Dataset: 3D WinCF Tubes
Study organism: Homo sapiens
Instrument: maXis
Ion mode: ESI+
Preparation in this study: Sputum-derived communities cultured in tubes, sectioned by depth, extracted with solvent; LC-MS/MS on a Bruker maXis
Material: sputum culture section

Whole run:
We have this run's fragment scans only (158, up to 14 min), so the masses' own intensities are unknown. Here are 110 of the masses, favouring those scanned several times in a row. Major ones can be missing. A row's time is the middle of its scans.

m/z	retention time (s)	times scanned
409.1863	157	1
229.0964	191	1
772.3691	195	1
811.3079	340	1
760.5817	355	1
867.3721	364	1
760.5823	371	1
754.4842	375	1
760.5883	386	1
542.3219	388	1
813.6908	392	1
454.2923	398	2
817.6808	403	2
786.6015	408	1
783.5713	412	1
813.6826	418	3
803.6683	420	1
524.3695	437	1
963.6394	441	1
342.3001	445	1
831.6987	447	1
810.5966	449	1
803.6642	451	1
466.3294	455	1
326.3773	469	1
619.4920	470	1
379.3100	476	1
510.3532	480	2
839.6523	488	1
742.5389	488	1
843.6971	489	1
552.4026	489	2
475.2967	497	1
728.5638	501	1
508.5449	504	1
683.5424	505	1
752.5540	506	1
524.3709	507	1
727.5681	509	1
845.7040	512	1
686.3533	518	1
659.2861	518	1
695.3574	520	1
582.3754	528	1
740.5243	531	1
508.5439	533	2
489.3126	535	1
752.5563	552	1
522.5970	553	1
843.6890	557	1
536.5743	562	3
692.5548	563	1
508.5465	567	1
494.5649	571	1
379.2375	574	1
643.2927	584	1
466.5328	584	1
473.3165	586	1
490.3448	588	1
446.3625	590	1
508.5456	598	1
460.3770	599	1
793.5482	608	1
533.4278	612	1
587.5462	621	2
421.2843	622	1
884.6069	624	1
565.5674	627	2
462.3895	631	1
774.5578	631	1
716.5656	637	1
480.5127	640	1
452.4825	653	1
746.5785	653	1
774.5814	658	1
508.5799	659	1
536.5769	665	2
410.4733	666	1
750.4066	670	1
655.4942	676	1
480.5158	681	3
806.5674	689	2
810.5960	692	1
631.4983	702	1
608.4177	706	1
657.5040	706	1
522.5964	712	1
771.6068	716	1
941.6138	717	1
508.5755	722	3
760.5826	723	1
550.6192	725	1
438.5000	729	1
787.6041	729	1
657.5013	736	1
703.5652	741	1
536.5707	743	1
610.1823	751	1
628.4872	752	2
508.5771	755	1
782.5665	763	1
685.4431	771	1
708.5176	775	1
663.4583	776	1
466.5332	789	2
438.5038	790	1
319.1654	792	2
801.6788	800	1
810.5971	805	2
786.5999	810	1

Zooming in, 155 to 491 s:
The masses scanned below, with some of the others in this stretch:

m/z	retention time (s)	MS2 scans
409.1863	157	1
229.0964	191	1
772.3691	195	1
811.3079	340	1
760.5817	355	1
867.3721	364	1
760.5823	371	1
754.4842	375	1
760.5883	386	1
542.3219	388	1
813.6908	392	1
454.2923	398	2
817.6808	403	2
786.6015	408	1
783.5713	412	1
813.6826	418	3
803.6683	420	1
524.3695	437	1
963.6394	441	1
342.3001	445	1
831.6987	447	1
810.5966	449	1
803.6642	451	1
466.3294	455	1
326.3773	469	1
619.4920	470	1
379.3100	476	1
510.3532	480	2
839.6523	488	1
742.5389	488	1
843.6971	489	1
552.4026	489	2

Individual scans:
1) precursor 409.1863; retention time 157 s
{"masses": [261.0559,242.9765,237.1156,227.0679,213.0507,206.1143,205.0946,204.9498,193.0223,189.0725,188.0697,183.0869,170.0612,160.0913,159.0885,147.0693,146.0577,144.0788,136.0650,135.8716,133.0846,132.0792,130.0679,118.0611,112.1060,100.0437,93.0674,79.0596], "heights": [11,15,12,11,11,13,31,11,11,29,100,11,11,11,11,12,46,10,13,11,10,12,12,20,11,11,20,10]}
C22H25N4O4+; most likely C22H24N4O4 as [M+H]+. No structure assigned.
Fragment ions:
206.1143 C7H16N3O4+
193.0223 C8H5N2O4+
188.0697 C11H10NO2+
183.0869 C7H11N4O2+
132.0792 C9H10N+
118.0611 C3H8N3O2+

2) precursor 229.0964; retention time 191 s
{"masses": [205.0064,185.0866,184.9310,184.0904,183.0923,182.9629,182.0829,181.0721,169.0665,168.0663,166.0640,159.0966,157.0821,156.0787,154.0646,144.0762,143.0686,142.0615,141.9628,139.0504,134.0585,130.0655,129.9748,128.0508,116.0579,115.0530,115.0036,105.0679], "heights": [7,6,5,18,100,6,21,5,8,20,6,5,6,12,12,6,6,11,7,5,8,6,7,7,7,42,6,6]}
C13H13N2O2+; most likely C13H12N2O2 as [M+H]+. No structure assigned.
Fragment ions:
183.0923 C12H11N2+
166.0640 C12H8N+
154.0646 C11H8N+
139.0504 C6H7N2O2+
134.0585 C8H8NO+
130.0655 C9H8N+
115.0530 C9H7+
Chance of each structure for C13H12N2O2 [M+H]+:
CC1=NC(C(=O)O)Cc2c1[nH]c1ccccc21 36%
CC1=NCC(C(=O)O)c2c1[nH]c1ccccc21 4%
not listed 60%

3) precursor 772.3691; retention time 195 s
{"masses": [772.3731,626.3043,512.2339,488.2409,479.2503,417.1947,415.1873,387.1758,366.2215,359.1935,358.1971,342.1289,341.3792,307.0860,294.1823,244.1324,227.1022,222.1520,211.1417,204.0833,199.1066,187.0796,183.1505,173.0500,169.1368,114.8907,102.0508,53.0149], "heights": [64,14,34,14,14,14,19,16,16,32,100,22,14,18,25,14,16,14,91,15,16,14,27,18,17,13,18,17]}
C33H54N7O14+; most likely C33H53N7O14 as [M+H]+. No structure assigned. Class: Polypeptides. This scan alone may not settle the call.
Fragment ions:
772.3731 precursor
626.3043 C28H44N5O11+
341.3792 C23H49O+
244.1324 C15H18NO2+
199.1066 C9H15N2O3+

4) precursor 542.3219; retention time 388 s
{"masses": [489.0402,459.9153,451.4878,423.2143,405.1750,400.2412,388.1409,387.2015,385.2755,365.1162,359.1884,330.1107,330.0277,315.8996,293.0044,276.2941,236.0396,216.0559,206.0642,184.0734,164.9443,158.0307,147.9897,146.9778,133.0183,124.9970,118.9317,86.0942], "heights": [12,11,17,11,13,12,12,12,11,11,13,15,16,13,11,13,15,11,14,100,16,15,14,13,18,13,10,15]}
Best ion formula, uncertain: C28H49NO7P+.

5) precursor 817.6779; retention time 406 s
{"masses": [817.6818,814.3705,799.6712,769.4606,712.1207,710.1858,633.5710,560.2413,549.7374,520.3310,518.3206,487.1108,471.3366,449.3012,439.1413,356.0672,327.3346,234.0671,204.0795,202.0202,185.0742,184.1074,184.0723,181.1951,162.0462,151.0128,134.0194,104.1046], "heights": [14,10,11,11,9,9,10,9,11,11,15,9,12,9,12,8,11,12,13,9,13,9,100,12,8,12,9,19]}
Likely the lipid PC O-38:2 (C46H90NO7P, [M+NH4]+).
Fragment ions:
817.6818 precursor
799.6712 C46H92N2O6P+
327.3346 C20H43N2O+
181.1951 C13H25+

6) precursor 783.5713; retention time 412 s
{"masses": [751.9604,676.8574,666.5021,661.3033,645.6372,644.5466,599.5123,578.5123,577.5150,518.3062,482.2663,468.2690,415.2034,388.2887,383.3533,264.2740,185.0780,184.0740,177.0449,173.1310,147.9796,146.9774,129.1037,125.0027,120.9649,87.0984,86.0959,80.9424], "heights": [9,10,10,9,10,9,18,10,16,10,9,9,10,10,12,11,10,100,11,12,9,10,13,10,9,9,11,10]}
A weak lead: PC 36:4, C44H80NO8P, [M+H]+. What was isolated is the M+1 isotope of that ion.

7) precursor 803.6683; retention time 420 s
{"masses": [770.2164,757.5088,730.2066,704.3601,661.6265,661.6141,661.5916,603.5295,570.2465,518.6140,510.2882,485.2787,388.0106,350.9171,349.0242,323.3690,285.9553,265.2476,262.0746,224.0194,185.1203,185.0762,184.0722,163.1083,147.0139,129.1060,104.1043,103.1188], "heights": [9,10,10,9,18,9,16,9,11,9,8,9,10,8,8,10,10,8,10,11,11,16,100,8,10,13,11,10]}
Best ion formula, uncertain: C45H92N2O7P+. This scan alone may not settle the call.
Fragment ions:
323.3690 C23H47+
163.1083 C6H15N2O3+

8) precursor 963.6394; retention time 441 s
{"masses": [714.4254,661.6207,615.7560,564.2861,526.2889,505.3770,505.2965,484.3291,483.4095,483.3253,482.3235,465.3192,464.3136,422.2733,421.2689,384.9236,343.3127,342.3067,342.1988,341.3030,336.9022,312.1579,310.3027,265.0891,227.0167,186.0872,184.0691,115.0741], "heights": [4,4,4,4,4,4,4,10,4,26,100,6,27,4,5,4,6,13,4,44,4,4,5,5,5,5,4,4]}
Best ion formula, uncertain: C46H97N2O14P2+. This scan alone may not settle the call.
Fragment ions:
341.3030 C21H41O3+
186.0872 C5H17NO4P+
115.0741 C6H11O2+

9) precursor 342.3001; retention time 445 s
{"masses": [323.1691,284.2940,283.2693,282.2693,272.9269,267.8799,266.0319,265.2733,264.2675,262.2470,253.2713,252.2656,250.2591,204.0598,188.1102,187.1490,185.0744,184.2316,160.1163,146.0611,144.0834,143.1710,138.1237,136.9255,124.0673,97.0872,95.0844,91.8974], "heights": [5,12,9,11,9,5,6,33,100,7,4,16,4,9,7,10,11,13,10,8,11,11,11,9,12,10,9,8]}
A weak lead: Cer 20:1;O2, C20H39NO3, [M+H]+.
Fragment ions:
284.2940 C18H38NO+
264.2675 C18H34N+
252.2656 C17H34N+
187.1490 C14H19+
95.0844 C7H11+

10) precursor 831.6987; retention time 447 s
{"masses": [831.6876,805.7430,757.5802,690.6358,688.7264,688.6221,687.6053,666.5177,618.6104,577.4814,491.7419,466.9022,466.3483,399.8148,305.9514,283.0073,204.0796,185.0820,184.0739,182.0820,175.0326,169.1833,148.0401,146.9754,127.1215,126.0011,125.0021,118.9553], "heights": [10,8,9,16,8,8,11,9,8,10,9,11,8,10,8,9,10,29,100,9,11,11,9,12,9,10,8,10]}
Best ion formula, uncertain: C47H96N2O7P+. This scan alone may not settle the call.
Fragment ions:
831.6876 precursor
690.6358 C44H84NO4+
688.6221 C44H82NO4+
204.0796 C15H10N+
182.0820 C9H12NO3+
148.0401 C8H6NO2+
127.1215 C7H15N2+

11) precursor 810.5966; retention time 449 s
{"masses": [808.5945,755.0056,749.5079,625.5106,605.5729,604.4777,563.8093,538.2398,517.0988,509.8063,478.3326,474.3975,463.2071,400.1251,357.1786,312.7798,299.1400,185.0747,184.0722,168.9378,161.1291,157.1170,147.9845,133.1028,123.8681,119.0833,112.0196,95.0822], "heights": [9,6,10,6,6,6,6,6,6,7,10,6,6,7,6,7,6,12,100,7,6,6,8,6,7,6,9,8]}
Likely the lipid PC 38:4 (C46H84NO8P, [M+H]+).
Fragment ions:
625.5106 C34H74O7P+

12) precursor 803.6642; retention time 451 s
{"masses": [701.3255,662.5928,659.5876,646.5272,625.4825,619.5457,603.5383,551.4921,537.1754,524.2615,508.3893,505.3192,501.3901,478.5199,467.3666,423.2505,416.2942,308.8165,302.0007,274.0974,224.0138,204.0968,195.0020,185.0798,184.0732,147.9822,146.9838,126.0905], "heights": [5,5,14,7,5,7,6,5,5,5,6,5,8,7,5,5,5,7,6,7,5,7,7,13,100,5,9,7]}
Best ion formula, uncertain: C45H92N2O7P+.
Fragment ions:
185.0798 C9H13O4+
146.9838 C4H4O4P+
126.0905 C7H12NO+

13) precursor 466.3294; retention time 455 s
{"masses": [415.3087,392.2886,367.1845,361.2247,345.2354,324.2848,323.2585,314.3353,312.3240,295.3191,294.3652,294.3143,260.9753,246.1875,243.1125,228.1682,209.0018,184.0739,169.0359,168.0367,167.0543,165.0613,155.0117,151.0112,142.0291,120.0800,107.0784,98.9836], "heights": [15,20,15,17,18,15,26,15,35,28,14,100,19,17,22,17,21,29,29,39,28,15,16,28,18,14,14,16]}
Composition C23H49NO6P+; not identified further. This scan alone may not settle the call.

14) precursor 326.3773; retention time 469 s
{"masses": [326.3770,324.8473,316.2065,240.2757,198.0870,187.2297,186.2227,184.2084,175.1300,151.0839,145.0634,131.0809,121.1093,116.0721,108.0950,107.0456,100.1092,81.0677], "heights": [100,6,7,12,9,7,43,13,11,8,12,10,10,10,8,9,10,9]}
Composition C22H48N+; not identified further.

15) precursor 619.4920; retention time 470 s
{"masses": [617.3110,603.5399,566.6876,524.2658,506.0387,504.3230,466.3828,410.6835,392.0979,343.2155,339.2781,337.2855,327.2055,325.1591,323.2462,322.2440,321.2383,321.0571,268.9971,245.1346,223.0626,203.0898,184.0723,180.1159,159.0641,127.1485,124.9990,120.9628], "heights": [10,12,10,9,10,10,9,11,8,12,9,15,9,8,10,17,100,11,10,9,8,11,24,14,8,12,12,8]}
Best ion formula, uncertain: C36H68NaO6+. This scan alone may not settle the call.
Fragment ions:
321.2383 C18H34NaO3+
245.1346 C10H22NaO5+
159.0641 C7H11O4+
127.1485 C9H19+

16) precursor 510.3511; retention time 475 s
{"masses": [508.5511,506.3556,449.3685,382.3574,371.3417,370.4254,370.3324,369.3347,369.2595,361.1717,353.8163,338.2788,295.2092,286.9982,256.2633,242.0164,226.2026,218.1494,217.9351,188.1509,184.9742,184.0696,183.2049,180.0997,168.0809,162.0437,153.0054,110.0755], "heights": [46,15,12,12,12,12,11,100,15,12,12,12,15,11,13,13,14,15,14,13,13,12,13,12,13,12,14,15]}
Best ion formula, uncertain: C25H53NO7P+. This scan alone may not settle the call.

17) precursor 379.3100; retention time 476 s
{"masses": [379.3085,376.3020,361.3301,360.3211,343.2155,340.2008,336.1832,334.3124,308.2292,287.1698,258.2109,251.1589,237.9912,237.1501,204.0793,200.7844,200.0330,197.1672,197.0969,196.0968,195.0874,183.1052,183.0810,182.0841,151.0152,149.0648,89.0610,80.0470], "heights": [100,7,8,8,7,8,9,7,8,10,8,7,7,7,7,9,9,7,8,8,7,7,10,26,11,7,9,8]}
Best ion formula, uncertain: C24H40N2Na+. This scan alone may not settle the call.

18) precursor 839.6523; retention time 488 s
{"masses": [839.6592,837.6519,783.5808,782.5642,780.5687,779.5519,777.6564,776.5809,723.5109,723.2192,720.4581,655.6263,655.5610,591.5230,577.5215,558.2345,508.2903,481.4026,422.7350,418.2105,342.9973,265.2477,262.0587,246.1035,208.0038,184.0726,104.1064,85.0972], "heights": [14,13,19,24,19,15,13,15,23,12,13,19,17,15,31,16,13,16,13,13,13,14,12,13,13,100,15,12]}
By mass alone: 104.1064 C5H14NO+.

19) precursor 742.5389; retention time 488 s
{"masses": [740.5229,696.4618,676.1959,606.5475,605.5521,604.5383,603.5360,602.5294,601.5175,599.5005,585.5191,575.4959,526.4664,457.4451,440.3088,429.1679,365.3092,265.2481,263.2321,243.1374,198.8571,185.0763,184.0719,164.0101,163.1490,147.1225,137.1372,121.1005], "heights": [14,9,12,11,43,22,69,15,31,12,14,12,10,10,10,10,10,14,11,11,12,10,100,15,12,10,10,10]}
Best ion formula, uncertain: C41H77NO8P+. Class: Glycerophospholipids.
Fragment ions:
605.5521 C39H73O4+
603.5360 C39H71O4+
601.5175 C39H69O4+
599.5005 C39H67O4+
585.5191 C39H69O3+
440.3088 C21H47NO6P+
243.1374 C16H19O2+
164.0101 C4H7NO4P+
163.1490 C12H19+
121.1005 C9H13+

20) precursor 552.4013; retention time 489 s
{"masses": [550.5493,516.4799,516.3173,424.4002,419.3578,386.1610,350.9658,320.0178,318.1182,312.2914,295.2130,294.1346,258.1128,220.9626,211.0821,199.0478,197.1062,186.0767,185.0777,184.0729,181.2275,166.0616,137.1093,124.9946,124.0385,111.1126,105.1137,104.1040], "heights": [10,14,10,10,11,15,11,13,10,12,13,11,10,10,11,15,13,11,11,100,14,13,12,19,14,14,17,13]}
Best ion formula, uncertain: C28H59NO7P+.

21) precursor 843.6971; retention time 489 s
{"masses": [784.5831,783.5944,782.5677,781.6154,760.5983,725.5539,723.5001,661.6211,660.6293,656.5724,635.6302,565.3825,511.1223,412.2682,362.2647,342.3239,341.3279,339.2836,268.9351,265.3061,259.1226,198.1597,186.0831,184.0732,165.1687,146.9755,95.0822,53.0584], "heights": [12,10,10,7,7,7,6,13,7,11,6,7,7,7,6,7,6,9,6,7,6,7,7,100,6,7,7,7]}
A weak lead: PC O-40:3, C48H92NO7P, [M+NH4]+.
Fragment ions:
781.6154 C45H86N2O6P+
660.6293 C43H82NO3+
656.5724 C39H79NO4P+

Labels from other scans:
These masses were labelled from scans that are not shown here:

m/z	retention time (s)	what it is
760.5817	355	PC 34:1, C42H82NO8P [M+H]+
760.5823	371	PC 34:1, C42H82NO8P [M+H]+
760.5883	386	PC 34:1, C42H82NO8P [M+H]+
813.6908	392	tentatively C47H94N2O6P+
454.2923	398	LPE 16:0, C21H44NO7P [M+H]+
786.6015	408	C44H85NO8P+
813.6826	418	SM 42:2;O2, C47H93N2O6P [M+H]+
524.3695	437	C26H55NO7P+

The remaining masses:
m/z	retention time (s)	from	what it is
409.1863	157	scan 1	probably C22H24N4O4 [M+H]+
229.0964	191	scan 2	probably C13H12N2O2 [M+H]+
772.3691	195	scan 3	probably C33H53N7O14 [M+H]+
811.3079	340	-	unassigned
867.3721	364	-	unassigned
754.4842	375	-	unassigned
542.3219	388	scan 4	tentatively C28H49NO7P+
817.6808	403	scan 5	likely PC O-38:2, C46H90NO7P [M+NH4]+
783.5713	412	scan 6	perhaps an isotope peak of C44H81NO8P+
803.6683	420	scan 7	tentatively C45H92N2O7P+
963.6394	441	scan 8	tentatively C46H97N2O14P2+
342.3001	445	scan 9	tentatively Cer 20:1;O2, C20H39NO3 [M+H]+
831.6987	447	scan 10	tentatively C47H96N2O7P+
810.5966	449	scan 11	likely PC 38:4, C46H84NO8P [M+H]+
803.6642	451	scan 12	tentatively C45H92N2O7P+
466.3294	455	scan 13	probably C23H49NO6P+
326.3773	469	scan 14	probably C22H48N+
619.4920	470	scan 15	tentatively C36H68NaO6+
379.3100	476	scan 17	tentatively C24H40N2Na+
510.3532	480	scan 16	tentatively C25H53NO7P+
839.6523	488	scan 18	unassigned
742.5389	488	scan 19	tentatively C41H77NO8P+
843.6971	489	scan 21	tentatively PC O-40:3, C48H92NO7P [M+NH4]+
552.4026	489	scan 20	tentatively C28H59NO7P+